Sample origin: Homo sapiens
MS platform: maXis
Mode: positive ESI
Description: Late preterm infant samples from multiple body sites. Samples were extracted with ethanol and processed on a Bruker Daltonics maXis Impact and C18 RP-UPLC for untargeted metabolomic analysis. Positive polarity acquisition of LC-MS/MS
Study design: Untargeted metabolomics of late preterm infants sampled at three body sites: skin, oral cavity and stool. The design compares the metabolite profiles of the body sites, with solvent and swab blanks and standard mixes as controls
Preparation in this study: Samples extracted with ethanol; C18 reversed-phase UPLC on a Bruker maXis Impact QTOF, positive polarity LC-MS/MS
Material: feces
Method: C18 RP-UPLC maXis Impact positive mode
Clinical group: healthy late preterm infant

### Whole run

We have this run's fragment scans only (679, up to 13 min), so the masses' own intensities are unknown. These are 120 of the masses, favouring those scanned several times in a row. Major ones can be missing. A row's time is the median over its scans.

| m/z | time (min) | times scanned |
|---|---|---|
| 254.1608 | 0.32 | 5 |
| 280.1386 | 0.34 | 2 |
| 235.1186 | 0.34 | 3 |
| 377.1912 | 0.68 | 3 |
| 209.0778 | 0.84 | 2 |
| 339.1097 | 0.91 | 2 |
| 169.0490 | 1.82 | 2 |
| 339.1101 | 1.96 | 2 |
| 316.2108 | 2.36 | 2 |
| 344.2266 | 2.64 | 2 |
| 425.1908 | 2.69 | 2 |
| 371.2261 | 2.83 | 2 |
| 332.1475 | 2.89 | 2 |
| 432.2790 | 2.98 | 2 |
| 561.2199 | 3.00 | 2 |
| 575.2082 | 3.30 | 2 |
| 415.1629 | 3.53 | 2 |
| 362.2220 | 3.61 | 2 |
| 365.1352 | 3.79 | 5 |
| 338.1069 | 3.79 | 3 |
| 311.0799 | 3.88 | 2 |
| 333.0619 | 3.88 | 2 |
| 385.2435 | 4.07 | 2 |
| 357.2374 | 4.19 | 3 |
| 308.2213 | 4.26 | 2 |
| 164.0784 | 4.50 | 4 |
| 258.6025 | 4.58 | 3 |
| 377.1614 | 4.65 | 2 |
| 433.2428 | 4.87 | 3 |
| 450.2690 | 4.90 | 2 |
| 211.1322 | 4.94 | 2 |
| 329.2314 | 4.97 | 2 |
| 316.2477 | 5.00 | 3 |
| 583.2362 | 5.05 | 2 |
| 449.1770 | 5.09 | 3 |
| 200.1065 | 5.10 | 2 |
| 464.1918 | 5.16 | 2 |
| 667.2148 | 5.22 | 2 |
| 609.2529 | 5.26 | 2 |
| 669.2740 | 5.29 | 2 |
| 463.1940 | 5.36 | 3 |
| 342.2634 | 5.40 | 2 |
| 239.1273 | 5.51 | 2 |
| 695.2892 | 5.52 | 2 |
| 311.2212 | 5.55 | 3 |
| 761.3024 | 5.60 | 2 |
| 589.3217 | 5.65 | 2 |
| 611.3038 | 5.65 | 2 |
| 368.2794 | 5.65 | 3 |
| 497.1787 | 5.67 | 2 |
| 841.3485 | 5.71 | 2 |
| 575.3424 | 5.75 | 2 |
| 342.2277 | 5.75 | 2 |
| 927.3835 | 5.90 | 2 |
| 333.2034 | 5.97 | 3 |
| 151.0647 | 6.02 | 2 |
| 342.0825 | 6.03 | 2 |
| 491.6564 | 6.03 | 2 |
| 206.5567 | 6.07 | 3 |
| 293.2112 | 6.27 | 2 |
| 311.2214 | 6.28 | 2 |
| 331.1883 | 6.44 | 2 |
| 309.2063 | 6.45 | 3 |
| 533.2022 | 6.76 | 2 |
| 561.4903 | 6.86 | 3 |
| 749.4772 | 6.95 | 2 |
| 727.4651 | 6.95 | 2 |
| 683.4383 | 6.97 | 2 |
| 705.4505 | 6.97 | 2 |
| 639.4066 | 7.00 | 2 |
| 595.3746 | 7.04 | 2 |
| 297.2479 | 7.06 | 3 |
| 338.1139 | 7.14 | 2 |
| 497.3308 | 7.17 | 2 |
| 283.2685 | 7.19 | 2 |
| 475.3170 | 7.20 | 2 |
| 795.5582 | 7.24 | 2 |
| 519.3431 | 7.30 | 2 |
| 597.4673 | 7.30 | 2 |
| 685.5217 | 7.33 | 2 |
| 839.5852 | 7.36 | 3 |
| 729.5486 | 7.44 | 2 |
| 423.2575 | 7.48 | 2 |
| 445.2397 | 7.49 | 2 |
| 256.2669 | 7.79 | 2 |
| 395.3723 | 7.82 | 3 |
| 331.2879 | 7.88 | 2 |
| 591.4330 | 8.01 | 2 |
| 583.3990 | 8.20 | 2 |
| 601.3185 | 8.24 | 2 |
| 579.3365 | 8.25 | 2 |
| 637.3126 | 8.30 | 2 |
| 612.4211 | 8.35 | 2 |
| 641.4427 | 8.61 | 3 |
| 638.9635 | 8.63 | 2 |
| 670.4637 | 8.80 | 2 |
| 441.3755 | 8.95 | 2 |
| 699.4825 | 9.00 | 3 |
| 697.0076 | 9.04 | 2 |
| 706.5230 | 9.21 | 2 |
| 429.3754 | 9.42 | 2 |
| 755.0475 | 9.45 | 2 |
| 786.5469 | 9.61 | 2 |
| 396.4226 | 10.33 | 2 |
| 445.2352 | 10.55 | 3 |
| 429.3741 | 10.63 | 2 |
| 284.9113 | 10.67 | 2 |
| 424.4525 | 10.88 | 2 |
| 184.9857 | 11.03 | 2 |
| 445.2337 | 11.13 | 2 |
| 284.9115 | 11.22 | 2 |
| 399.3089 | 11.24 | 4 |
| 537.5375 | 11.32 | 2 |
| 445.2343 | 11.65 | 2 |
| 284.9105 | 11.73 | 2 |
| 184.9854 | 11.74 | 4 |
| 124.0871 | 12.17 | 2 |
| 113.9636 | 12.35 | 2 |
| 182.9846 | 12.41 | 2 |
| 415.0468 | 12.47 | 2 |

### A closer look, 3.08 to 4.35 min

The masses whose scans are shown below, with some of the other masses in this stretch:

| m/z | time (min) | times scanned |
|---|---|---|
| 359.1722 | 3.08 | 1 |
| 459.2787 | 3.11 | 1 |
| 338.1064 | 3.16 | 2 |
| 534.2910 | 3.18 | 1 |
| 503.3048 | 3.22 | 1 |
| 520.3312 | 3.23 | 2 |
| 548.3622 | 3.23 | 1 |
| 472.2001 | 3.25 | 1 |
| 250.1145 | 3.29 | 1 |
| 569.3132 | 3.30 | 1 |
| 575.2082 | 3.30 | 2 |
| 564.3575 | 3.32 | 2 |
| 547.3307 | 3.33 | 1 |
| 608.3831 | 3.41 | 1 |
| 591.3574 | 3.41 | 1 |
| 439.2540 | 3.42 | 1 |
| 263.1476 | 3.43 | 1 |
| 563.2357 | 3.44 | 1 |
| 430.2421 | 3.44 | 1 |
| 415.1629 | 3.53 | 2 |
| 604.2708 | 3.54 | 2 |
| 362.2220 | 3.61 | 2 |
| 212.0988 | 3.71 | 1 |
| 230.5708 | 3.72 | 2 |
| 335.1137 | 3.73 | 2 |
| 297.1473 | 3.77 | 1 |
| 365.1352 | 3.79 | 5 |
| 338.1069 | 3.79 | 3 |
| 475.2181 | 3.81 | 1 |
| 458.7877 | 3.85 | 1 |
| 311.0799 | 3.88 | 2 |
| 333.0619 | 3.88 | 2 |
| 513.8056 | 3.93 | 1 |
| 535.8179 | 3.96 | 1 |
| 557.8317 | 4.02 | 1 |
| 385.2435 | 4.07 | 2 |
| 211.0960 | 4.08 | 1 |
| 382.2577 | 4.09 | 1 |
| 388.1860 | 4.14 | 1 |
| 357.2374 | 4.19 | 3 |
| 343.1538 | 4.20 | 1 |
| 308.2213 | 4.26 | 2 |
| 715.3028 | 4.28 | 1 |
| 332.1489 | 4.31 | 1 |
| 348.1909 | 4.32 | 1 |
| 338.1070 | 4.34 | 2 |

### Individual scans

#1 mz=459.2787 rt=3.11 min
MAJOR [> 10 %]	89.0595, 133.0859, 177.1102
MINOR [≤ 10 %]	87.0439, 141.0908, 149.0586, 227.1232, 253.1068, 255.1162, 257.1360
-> [M+H]+ of C20H42O11, probably decaethylene glycol, OCCOCCOCCOCCOCCOCCOCCOCCOCCOCCO. Class: Organooxygen compounds. This scan alone may not settle the call.
Structure candidates for C20H42O11 [M+H]+, most likely first:
- 0.79 decaethylene glycol, OCCOCCOCCOCCOCCOCCOCCOCCOCCOCCO
- 0.21 not listed
Annotated peaks:
- m/z 87.0439 C4H7O2+
- m/z 89.0595 C4H9O2+
- m/z 133.0859 C6H13O3+
- m/z 141.0908 C8H13O2+
- m/z 149.0586 C9H9O2+

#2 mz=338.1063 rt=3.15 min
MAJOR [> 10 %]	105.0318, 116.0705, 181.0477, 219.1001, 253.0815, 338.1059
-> Best ion formula, uncertain: C18H18NaO5+. What was isolated is the M+1 isotope of that ion.

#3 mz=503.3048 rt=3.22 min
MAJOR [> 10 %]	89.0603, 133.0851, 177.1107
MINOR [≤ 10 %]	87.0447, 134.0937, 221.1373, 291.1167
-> Level 2: undecaethylene glycol | C22H46O12 | [M+H]+ | OCCOCCOCCOCCOCCOCCOCCOCCOCCOCCOCCO. Belongs to Organic oxygen compounds / Organooxygen compounds.
Annotated peaks:
- m/z 87.0447 C4H7O2+
- m/z 89.0603 C4H9O2+
- m/z 133.0851 C6H13O3+
- m/z 177.1107 C8H17O4+
- m/z 221.1373 C10H21O5+

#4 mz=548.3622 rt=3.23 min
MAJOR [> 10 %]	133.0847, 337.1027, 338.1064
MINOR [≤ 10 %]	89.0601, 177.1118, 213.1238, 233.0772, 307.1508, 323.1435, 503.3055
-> Best ion formula, uncertain: C24H54NO12+. This scan alone may not settle the call. Some main peaks are unassigned, so the spectrum may be mixed.

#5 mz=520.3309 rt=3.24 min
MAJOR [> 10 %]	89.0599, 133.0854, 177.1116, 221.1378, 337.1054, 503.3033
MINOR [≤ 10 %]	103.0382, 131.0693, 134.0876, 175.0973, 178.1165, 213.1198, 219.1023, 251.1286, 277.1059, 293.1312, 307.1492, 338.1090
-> Elutes with scan 3, and together they fit one molecule, C22H46O12, as [M+H]+ there and [M+NH4]+ here. undecaethylene glycol, OCCOCCOCCOCCOCCOCCOCCOCCOCCOCCOCCO; C22H46O12, [M+NH4]+. No standard was run. Class: Organooxygen compounds.
Structure candidates for C22H46O12 [M+NH4]+, most likely first:
- 0.93 undecaethylene glycol, OCCOCCOCCOCCOCCOCCOCCOCCOCCOCCOCCO
- 0.07 not listed
Annotated peaks:
- m/z 89.0599 C4H9O2+
- m/z 103.0382 C4H7O3+
- m/z 131.0693 C6H11O3+
- m/z 133.0854 C6H13O3+
- m/z 177.1116 C8H17O4+
- m/z 219.1023 C13H15O3+
- m/z 221.1378 C10H21O5+
- m/z 251.1286 C14H19O4+
- m/z 277.1059 C15H17O5+
- m/z 503.3033 C22H47O12+ (loss of NH3)

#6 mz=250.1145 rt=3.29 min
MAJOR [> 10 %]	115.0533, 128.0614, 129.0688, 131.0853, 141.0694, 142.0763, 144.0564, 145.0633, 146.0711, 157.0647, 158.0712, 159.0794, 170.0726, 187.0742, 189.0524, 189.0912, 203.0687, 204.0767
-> Composition C14H17O4+; not identified further. What was isolated is the M+1 isotope of that ion.

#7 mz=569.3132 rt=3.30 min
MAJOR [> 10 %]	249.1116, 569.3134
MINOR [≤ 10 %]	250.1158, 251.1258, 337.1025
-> [M+Na]+ of C24H50O13, probably dodecaethylene glycol, OCCOCCOCCOCCOCCOCCOCCOCCOCCOCCOCCOCCO. This ion alone may not settle the call.
Annotated peaks:
- m/z 249.1116 C14H17O4+
- m/z 569.3134 precursor

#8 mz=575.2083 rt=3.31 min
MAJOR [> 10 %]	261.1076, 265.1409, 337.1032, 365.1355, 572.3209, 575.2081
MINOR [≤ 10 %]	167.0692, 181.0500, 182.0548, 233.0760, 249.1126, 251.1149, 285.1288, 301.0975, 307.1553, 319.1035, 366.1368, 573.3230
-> Likely Lyoniside, COc1cc(C2c3c(cc(OC)c(O)c3OC)CC(CO)C2COC2OCC(O)C(O)C2O)cc(OC)c1O or a close isomer (C27H36O12, [M+Na]+). This scan alone may not settle the call.
Structure candidates for C27H36O12 [M+Na]+, most likely first:
- 0.23 Lyoniside, COc1cc(C2c3c(cc(OC)c(O)c3OC)CC(CO)C2COC2OCC(O)C(O)C2O)cc(OC)c1O
- 0.04 COc1cc(C2c3c(cc(OC)c(OC4OCC(O)C(O)C4O)c3OC)CC(CO)C2CO)cc(OC)c1O
- 0.73 not listed
Annotated peaks:
- m/z 167.0692 C9H11O3+
- m/z 181.0500 C9H9O4+
- m/z 249.1126 C14H17O4+
- m/z 261.1076 C13H18NaO4+
- m/z 265.1409 C13H22NaO4+
- m/z 285.1288 C12H22NaO6+
- m/z 319.1035 C13H19O9+
- m/z 337.1032 C18H18NaO5+
- m/z 365.1355 C20H22NaO5+
- m/z 575.2081 precursor

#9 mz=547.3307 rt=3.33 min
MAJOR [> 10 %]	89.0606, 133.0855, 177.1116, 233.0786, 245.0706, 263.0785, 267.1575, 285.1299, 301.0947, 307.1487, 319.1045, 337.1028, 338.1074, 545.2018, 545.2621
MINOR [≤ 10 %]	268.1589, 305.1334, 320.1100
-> Elutes with scan 7, and together they fit one molecule, C24H50O13, as [M+Na]+ there and [M+H]+ here. So this ion is probably C24H51O13+.

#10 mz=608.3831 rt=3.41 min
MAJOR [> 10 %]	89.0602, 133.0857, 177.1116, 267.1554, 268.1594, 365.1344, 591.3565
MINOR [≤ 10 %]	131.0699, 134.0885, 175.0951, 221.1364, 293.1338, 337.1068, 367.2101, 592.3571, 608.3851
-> Composition C26H58NO14+; not identified further. Class: Organooxygen compounds.
Annotated peaks:
- m/z 89.0602 C4H9O2+
- m/z 131.0699 C6H11O3+
- m/z 133.0857 C6H13O3+
- m/z 175.0951 C8H15O4+
- m/z 177.1116 C8H17O4+
- m/z 591.3565 C26H55O14+ (loss of NH3)
- m/z 608.3851 precursor

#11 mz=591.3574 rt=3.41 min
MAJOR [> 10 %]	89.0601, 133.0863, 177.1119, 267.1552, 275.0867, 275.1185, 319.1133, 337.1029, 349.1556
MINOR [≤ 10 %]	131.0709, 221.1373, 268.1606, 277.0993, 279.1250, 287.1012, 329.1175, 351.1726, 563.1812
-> [M+H]+ of C26H54O14, probably HO-PEG13-OH, OCCOCCOCCOCCOCCOCCOCCOCCOCCOCCOCCOCCOCCO. Class: Organooxygen compounds.
Structure candidates for C26H54O14 [M+H]+, most likely first:
- 0.74 HO-PEG13-OH, OCCOCCOCCOCCOCCOCCOCCOCCOCCOCCOCCOCCOCCO
- 0.26 not listed
Annotated peaks:
- m/z 89.0601 C4H9O2+
- m/z 131.0709 C6H11O3+
- m/z 133.0863 C6H13O3+
- m/z 177.1119 C8H17O4+
- m/z 221.1373 C10H21O5+

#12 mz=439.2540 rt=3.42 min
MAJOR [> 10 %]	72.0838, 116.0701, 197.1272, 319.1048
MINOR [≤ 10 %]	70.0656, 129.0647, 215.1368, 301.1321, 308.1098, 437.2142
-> Likely formula C21H34N4O6 ([M+H]+, ion C21H35N4O6+).
Structure candidates for C21H34N4O6 [M+H]+, most likely first:
- 0.08 CCC(C)C(NC(=O)C1CCC(=O)N1)C(=O)NC(C(=O)N1CCCC1C(=O)O)C(C)C (in silico)
- 0.03 CC(C)CC(NC(=O)C1CCC(=O)N1)C(=O)NC(C(=O)N1CCCC1C(=O)O)C(C)C (in silico)
- 0.89 not listed
Annotated peaks:
- m/z 70.0656 C4H8N+
- m/z 116.0701 C5H10NO2+
- m/z 129.0647 C5H9N2O2+
- m/z 197.1272 C10H17N2O2+

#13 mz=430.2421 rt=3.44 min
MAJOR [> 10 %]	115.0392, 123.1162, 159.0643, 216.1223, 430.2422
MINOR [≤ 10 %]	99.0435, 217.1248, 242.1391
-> [M+H]+ of C21H35NO8, probably COC(=O)CCC(=O)OCCN1C(C)(C)CC(OC(=O)CCC(=O)OC)CC1(C)C. Class: Carboxylic acids and derivatives.
Structure candidates for C21H35NO8 [M+H]+, most likely first:
- 0.78 COC(=O)CCC(=O)OCCN1C(C)(C)CC(OC(=O)CCC(=O)OC)CC1(C)C
- 0.22 not listed
Annotated peaks:
- m/z 99.0435 C5H7O2+
- m/z 115.0392 C5H7O3+
- m/z 123.1162 C9H15+
- m/z 159.0643 C7H11O4+
- m/z 216.1223 C10H18NO4+
- m/z 242.1391 C12H20NO4+
- m/z 430.2422 precursor

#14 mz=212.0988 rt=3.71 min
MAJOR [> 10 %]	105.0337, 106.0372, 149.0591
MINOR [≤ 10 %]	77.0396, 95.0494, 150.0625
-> [M+H]+ of C11H14O4; best candidate, uncertain: 2-(2-Hydroxyethoxy)ethyl benzoate, O=C(OCCOCCO)c1ccccc1. Class: Benzene and substituted derivatives. What was isolated is the M+1 isotope of that ion.

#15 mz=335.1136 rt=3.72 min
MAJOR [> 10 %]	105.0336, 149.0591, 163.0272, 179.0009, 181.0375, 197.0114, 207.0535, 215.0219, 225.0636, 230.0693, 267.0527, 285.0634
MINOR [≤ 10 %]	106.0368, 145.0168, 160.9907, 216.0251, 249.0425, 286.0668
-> Likely metal adduct ion.

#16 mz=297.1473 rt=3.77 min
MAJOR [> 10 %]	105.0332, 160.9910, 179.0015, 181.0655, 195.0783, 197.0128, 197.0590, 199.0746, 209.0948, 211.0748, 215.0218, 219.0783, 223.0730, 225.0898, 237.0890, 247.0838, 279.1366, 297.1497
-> Composition C19H21O3+; not identified further. This scan alone may not settle the call.

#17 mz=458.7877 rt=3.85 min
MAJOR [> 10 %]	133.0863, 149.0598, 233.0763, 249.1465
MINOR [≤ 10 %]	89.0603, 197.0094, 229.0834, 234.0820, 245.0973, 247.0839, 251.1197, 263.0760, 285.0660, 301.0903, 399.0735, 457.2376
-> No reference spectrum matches. Formula: undetermined. By mass alone: 133.0863 C6H13O3+, 89.0603 C4H9O2+.

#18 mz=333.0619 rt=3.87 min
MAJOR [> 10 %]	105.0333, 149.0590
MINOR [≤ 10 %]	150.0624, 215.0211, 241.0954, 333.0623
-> [M+Na]+ of C12H14N4O4S, probably Sulfadimethoxine, COc1cc(NS(=O)(=O)c2ccc(N)cc2)nc(OC)n1. Class: Benzene and substituted derivatives. This ion alone may not settle the call.
Annotated peaks:
- m/z 105.0333 C7H5O+
- m/z 149.0590 C9H9O2+
- m/z 215.0211 C4H8N4NaO3S+
- m/z 241.0954 C12H14N2NaO2+ (loss of N2O2S)
- m/z 333.0623 precursor

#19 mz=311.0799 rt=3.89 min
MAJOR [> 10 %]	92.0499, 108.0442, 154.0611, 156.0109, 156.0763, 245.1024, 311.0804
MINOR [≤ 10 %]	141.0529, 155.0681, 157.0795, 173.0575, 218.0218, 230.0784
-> Appears at about the same time as scan 18, and together they fit one molecule, C12H14N4O4S, as [M+Na]+ there and [M+H]+ here. [M+H]+ of C12H14N4O4S, probably Sulfadimethoxine, COc1cc(NS(=O)(=O)c2ccc(N)cc2)nc(OC)n1. Class: Benzene and substituted derivatives.
Structure candidates for C12H14N4O4S [M+H]+, most likely first:
- 0.79 Sulfadimethoxine, COc1cc(NS(=O)(=O)c2ccc(N)cc2)nc(OC)n1
- 0.09 sulphamoprine, COc1cc(OC)nc(NS(=O)(=O)c2ccc(N)cc2)n1
- 0.05 Sulfadoxine, COc1ncnc(NS(=O)(=O)c2ccc(N)cc2)c1OC
- 0.07 not listed
Annotated peaks:
- m/z 92.0499 C6H6N+
- m/z 108.0442 C6H6NO+
- m/z 154.0611 C6H8N3O2+
- m/z 156.0109 C6H6NO2S+
- m/z 156.0763 C6H10N3O2+
- m/z 218.0218 C6H8N3O4S+ (loss of C6H7N)
- m/z 245.1024 C12H13N4O2+ (loss of H2O2S)
- m/z 311.0804 precursor

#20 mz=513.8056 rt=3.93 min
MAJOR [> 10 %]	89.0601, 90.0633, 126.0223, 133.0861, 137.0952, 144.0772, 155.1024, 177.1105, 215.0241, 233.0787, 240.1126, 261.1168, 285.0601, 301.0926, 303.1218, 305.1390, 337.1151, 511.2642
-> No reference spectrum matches. Formula: undetermined. By mass alone: 133.0861 C6H13O3+, 89.0601 C4H9O2+.

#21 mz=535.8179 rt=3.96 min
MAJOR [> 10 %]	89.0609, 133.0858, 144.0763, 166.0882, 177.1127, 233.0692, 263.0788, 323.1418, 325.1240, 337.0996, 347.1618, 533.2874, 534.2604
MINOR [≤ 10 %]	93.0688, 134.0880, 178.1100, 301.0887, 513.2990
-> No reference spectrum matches. Formula: undetermined. By mass alone: 133.0858 C6H13O3+, 93.0688 C7H9+.

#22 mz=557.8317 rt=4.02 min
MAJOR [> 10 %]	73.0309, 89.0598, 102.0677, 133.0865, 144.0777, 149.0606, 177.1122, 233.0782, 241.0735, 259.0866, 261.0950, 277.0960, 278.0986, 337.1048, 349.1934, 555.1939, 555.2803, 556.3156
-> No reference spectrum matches. Formula: undetermined. By mass alone: 133.0865 C6H13O3+, 89.0598 C4H9O2+.

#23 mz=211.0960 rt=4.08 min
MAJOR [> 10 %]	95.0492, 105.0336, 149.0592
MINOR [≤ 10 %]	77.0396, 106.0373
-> [M+H]+ of C11H14O4, probably 2-(2-Hydroxyethoxy)ethyl benzoate, O=C(OCCOCCO)c1ccccc1. Class: Benzene and substituted derivatives.
Structure candidates for C11H14O4 [M+H]+, most likely first:
- 0.75 2-(2-Hydroxyethoxy)ethyl benzoate, O=C(OCCOCCO)c1ccccc1
- 0.25 not listed
Annotated peaks:
- m/z 95.0492 C6H7O+
- m/z 105.0336 C7H5O+ benzoyl
- m/z 149.0592 C9H9O2+ (loss of C2H6O2)

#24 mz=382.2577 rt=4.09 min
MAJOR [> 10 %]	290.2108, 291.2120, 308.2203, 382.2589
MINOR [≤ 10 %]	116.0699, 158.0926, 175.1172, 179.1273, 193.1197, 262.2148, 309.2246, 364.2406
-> Likely formula C21H35NO5 ([M+H]+, ion C21H36NO5+).
Annotated peaks:
- m/z 116.0699 C5H10NO2+
- m/z 179.1273 C8H19O4+
- m/z 262.2148 C17H28NO+
- m/z 290.2108 C18H28NO2+ (loss of C3H8O3)
- m/z 308.2203 C18H30NO3+ (loss of C3H6O2)
- m/z 382.2589 precursor

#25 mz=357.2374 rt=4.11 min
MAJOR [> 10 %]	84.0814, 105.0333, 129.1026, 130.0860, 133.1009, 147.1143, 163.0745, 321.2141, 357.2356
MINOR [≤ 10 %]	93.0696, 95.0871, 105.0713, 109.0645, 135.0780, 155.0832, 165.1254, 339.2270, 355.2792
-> Likely formula C18H32N2O5 ([M+H]+, ion C18H33N2O5+). Class: Carboxylic acids and derivatives.
Annotated peaks:
- m/z 84.0814 C5H10N+
- m/z 93.0696 C7H9+
- m/z 105.0333 C7H5O+
- m/z 109.0645 C7H9O+
- m/z 129.1026 C6H13N2O+
- m/z 130.0860 C6H12NO2+
- m/z 133.1009 C10H13+
- m/z 163.0745 C10H11O2+
- m/z 339.2270 C18H31N2O4+ (loss of H2O)
- m/z 357.2356 precursor

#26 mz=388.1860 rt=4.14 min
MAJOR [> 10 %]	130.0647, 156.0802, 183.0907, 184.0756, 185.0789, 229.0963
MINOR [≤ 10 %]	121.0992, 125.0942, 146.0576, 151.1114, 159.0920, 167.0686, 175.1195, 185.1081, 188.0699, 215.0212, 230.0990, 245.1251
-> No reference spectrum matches. Ranked ion formulas (unconfirmed): C20H26N3O5+ 0.50. The first would be C20H25N3O5 as [M+H]+. If C20H26N3O5+: assigned ions: 229.0963 C13H13N2O2+, 188.0699 C11H10NO2+, 184.0756 C12H10NO+, 183.0907 C12H11N2+, 159.0920 C10H11N2+, 156.0802 C11H10N+, 151.1114 C10H15O+, 130.0647 C9H8N+.

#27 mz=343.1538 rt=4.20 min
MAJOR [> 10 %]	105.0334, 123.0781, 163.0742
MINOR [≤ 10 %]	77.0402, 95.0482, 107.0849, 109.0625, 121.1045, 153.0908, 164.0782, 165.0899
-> [M+H]+ of C20H22O5; best candidate, uncertain: Di(propylene glycol) dibenzoate, CC(COCC(C)OC(=O)c1ccccc1)OC(=O)c1ccccc1. Class: Benzene and substituted derivatives.
Structure candidates for C20H22O5 [M+H]+, most likely first:
- 0.58 Di(propylene glycol) dibenzoate, CC(COCC(C)OC(=O)c1ccccc1)OC(=O)c1ccccc1
- 0.11 2-(2-benzoyloxypropoxy)propyl benzoate, CC(COC(=O)c1ccccc1)OCC(C)OC(=O)c1ccccc1
- 0.10 3-(3-benzoyloxypropoxy)propyl benzoate, O=C(OCCCOCCCOC(=O)c1ccccc1)c1ccccc1
- 0.09 2-(1-benzoyloxypropan-2-yloxy)propyl benzoate, CC(COC(=O)c1ccccc1)OC(C)COC(=O)c1ccccc1
- 0.12 not listed
Annotated peaks:
- m/z 95.0482 C6H7O+
- m/z 105.0334 C7H5O+
- m/z 107.0849 C8H11+
- m/z 153.0908 C9H13O2+
- m/z 163.0742 C10H11O2+
- m/z 165.0899 C10H13O2+

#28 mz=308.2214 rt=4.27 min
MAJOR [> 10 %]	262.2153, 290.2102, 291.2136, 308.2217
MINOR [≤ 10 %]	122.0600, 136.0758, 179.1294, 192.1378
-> Likely formula C18H29NO3 ([M+H]+, ion C18H30NO3+). Class: Pyridines and derivatives.
Annotated peaks:
- m/z 122.0600 C7H8NO+
- m/z 136.0758 C8H10NO+
- m/z 179.1294 C11H17NO+•
- m/z 192.1378 C12H18NO+
- m/z 262.2153 C17H28NO+ (loss of CH2O2)
- m/z 290.2102 C18H28NO2+ (loss of H2O)
- m/z 308.2217 precursor

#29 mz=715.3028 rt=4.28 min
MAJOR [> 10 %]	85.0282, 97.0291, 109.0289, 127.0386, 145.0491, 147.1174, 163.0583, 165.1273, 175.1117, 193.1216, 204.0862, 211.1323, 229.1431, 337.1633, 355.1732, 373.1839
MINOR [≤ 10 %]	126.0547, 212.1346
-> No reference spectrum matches. Formula: undetermined. By mass alone: 165.1273 C11H17O+, 147.1174 C11H15+, 109.0289 C6H5O2+, 97.0291 C5H5O2+, 85.0282 C4H5O2+.

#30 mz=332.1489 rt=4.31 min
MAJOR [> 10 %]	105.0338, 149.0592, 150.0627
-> Diethylene glycol dibenzoate, O=C(OCCOCCOC(=O)c1ccccc1)c1ccccc1; C18H18O5, [M+NH4]+. No standard was run. Class: Benzene and substituted derivatives.
Structure candidates for C18H18O5 [M+NH4]+, most likely first:
- 0.97 Diethylene glycol dibenzoate, O=C(OCCOCCOC(=O)c1ccccc1)c1ccccc1
- 0.03 not listed
Annotated peaks:
- m/z 105.0338 C7H5O+ benzoyl
- m/z 149.0592 C9H9O2+

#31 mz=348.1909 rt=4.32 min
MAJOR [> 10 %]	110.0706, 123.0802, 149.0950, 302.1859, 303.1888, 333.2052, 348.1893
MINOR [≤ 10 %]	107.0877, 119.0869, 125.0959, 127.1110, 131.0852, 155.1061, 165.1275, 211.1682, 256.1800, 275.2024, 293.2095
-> Likely formula C18H25N3O4 ([M+H]+, ion C18H26N3O4+). Class: Carboxylic acids and derivatives.
Annotated peaks:
- m/z 110.0706 C5H8N3+
- m/z 123.0802 C8H11O+
- m/z 125.0959 C8H13O+
- m/z 127.1110 C8H15O+
- m/z 131.0852 C10H11+
- m/z 149.0950 C10H13O+
- m/z 155.1061 C9H15O2+
- m/z 165.1275 C11H17O+
- m/z 211.1682 C13H23O2+
- m/z 256.1800 C16H22N3+ (loss of C2H4O4)
- m/z 302.1859 C17H24N3O2+ (loss of CH2O2)
- m/z 348.1893 precursor

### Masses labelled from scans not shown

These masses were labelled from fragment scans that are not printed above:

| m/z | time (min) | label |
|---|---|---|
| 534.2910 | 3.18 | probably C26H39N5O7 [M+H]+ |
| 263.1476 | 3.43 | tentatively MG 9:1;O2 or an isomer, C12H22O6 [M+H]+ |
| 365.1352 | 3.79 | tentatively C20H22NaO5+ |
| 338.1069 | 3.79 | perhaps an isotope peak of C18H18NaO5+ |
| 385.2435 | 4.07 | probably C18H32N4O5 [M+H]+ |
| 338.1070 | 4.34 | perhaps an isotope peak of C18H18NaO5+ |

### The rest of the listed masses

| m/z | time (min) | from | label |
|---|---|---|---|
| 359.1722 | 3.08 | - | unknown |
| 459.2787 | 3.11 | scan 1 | likely decaethylene glycol, C20H42O11 [M+H]+, usually a lab contaminant |
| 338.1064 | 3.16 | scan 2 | perhaps an isotope peak of C18H18NaO5+ |
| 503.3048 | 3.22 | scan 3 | putatively undecaethylene glycol, C22H46O12 [M+H]+, usually a lab contaminant |
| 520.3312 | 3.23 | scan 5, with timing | probably [M+NH4]+ of the molecule that gives 503.3048 (putatively undecaethylene glycol), usually a lab contaminant |
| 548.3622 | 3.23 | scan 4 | tentatively C24H54NO12+ (the spectrum may be mixed) |
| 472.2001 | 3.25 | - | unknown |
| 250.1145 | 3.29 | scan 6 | perhaps an isotope peak of C14H17O4+ |
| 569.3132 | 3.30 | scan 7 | likely dodecaethylene glycol, C24H50O13 [M+Na]+, usually a lab contaminant |
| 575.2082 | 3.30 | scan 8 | likely Lyoniside or an isomer, C27H36O12 [M+Na]+ |
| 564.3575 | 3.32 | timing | probably [M+NH4]+ of the molecule that gives 569.3132 (likely dodecaethylene glycol), usually a lab contaminant |
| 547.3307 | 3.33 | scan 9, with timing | probably [M+H]+ of the molecule that gives 569.3132 (likely dodecaethylene glycol), usually a lab contaminant |
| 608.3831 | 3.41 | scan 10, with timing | probably [M+NH4]+ of the molecule that gives 591.3574 (likely HO-PEG13-OH), usually a lab contaminant |
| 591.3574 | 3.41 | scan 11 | likely HO-PEG13-OH, C26H54O14 [M+H]+, usually a lab contaminant |
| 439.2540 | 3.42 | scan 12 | probably C21H34N4O6 [M+H]+ |
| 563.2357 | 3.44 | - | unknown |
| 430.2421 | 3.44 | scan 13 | likely COC(=O)CCC(=O)OCCN1C(C)(C)CC(OC(=O)CCC(=O)OC)CC1(C)C, C21H35NO8 [M+H]+, usually a lab contaminant |
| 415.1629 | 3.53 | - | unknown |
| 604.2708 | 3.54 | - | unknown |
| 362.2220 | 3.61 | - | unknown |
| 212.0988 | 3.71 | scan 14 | perhaps an isotope peak of C11H15O4+ |
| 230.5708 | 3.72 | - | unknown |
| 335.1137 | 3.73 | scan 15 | probably a metal adduct ion |
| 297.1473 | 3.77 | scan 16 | probably C19H21O3+ |
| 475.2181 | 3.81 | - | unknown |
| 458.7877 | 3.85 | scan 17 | unknown |
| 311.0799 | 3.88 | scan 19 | likely Sulfadimethoxine, C12H14N4O4S [M+H]+, often an added standard |
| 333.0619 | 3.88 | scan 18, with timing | probably [M+Na]+ of the molecule that gives 311.0799 (likely Sulfadimethoxine), often an added standard |
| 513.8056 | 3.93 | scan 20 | unknown |
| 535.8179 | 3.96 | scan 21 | unknown |
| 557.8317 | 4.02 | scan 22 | unknown |
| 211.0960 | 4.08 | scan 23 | likely 2-(2-Hydroxyethoxy)ethyl benzoate, C11H14O4 [M+H]+, usually a lab contaminant |
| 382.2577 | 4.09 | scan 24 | probably C21H35NO5 [M+H]+ |
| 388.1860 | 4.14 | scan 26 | unknown |
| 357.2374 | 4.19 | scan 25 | probably C18H32N2O5 [M+H]+ |
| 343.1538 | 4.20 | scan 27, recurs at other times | tentatively Di(propylene glycol) dibenzoate, C20H22O5 [M+H]+, usually a lab contaminant (perhaps background, or a peak's tail) |
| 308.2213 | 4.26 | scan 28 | probably C18H29NO3 [M+H]+ |
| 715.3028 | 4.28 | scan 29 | unknown |
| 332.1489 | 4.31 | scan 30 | Diethylene glycol dibenzoate, C18H18O5 [M+NH4]+, usually a lab contaminant |
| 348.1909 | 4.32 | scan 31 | probably C18H25N3O4 [M+H]+ |

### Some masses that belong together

- At 3.22 min, 2 masses probably come from one molecule, putatively undecaethylene glycol (C22H46O12), usually a lab contaminant: 503.3048 [M+H]+ and 520.3312 [M+NH4]+.
- At 3.30 min, 3 masses probably come from one molecule, likely dodecaethylene glycol (C24H50O13), usually a lab contaminant: 569.3132 [M+Na]+, 547.3307 [M+H]+ and 564.3575 [M+NH4]+.
- At 3.41 min, 2 masses probably come from one molecule, likely HO-PEG13-OH (C26H54O14), usually a lab contaminant: 591.3574 [M+H]+ and 608.3831 [M+NH4]+.
- At 3.88 min, 2 masses probably come from one molecule, likely Sulfadimethoxine (C12H14N4O4S), often an added standard: 311.0799 [M+H]+ and 333.0619 [M+Na]+.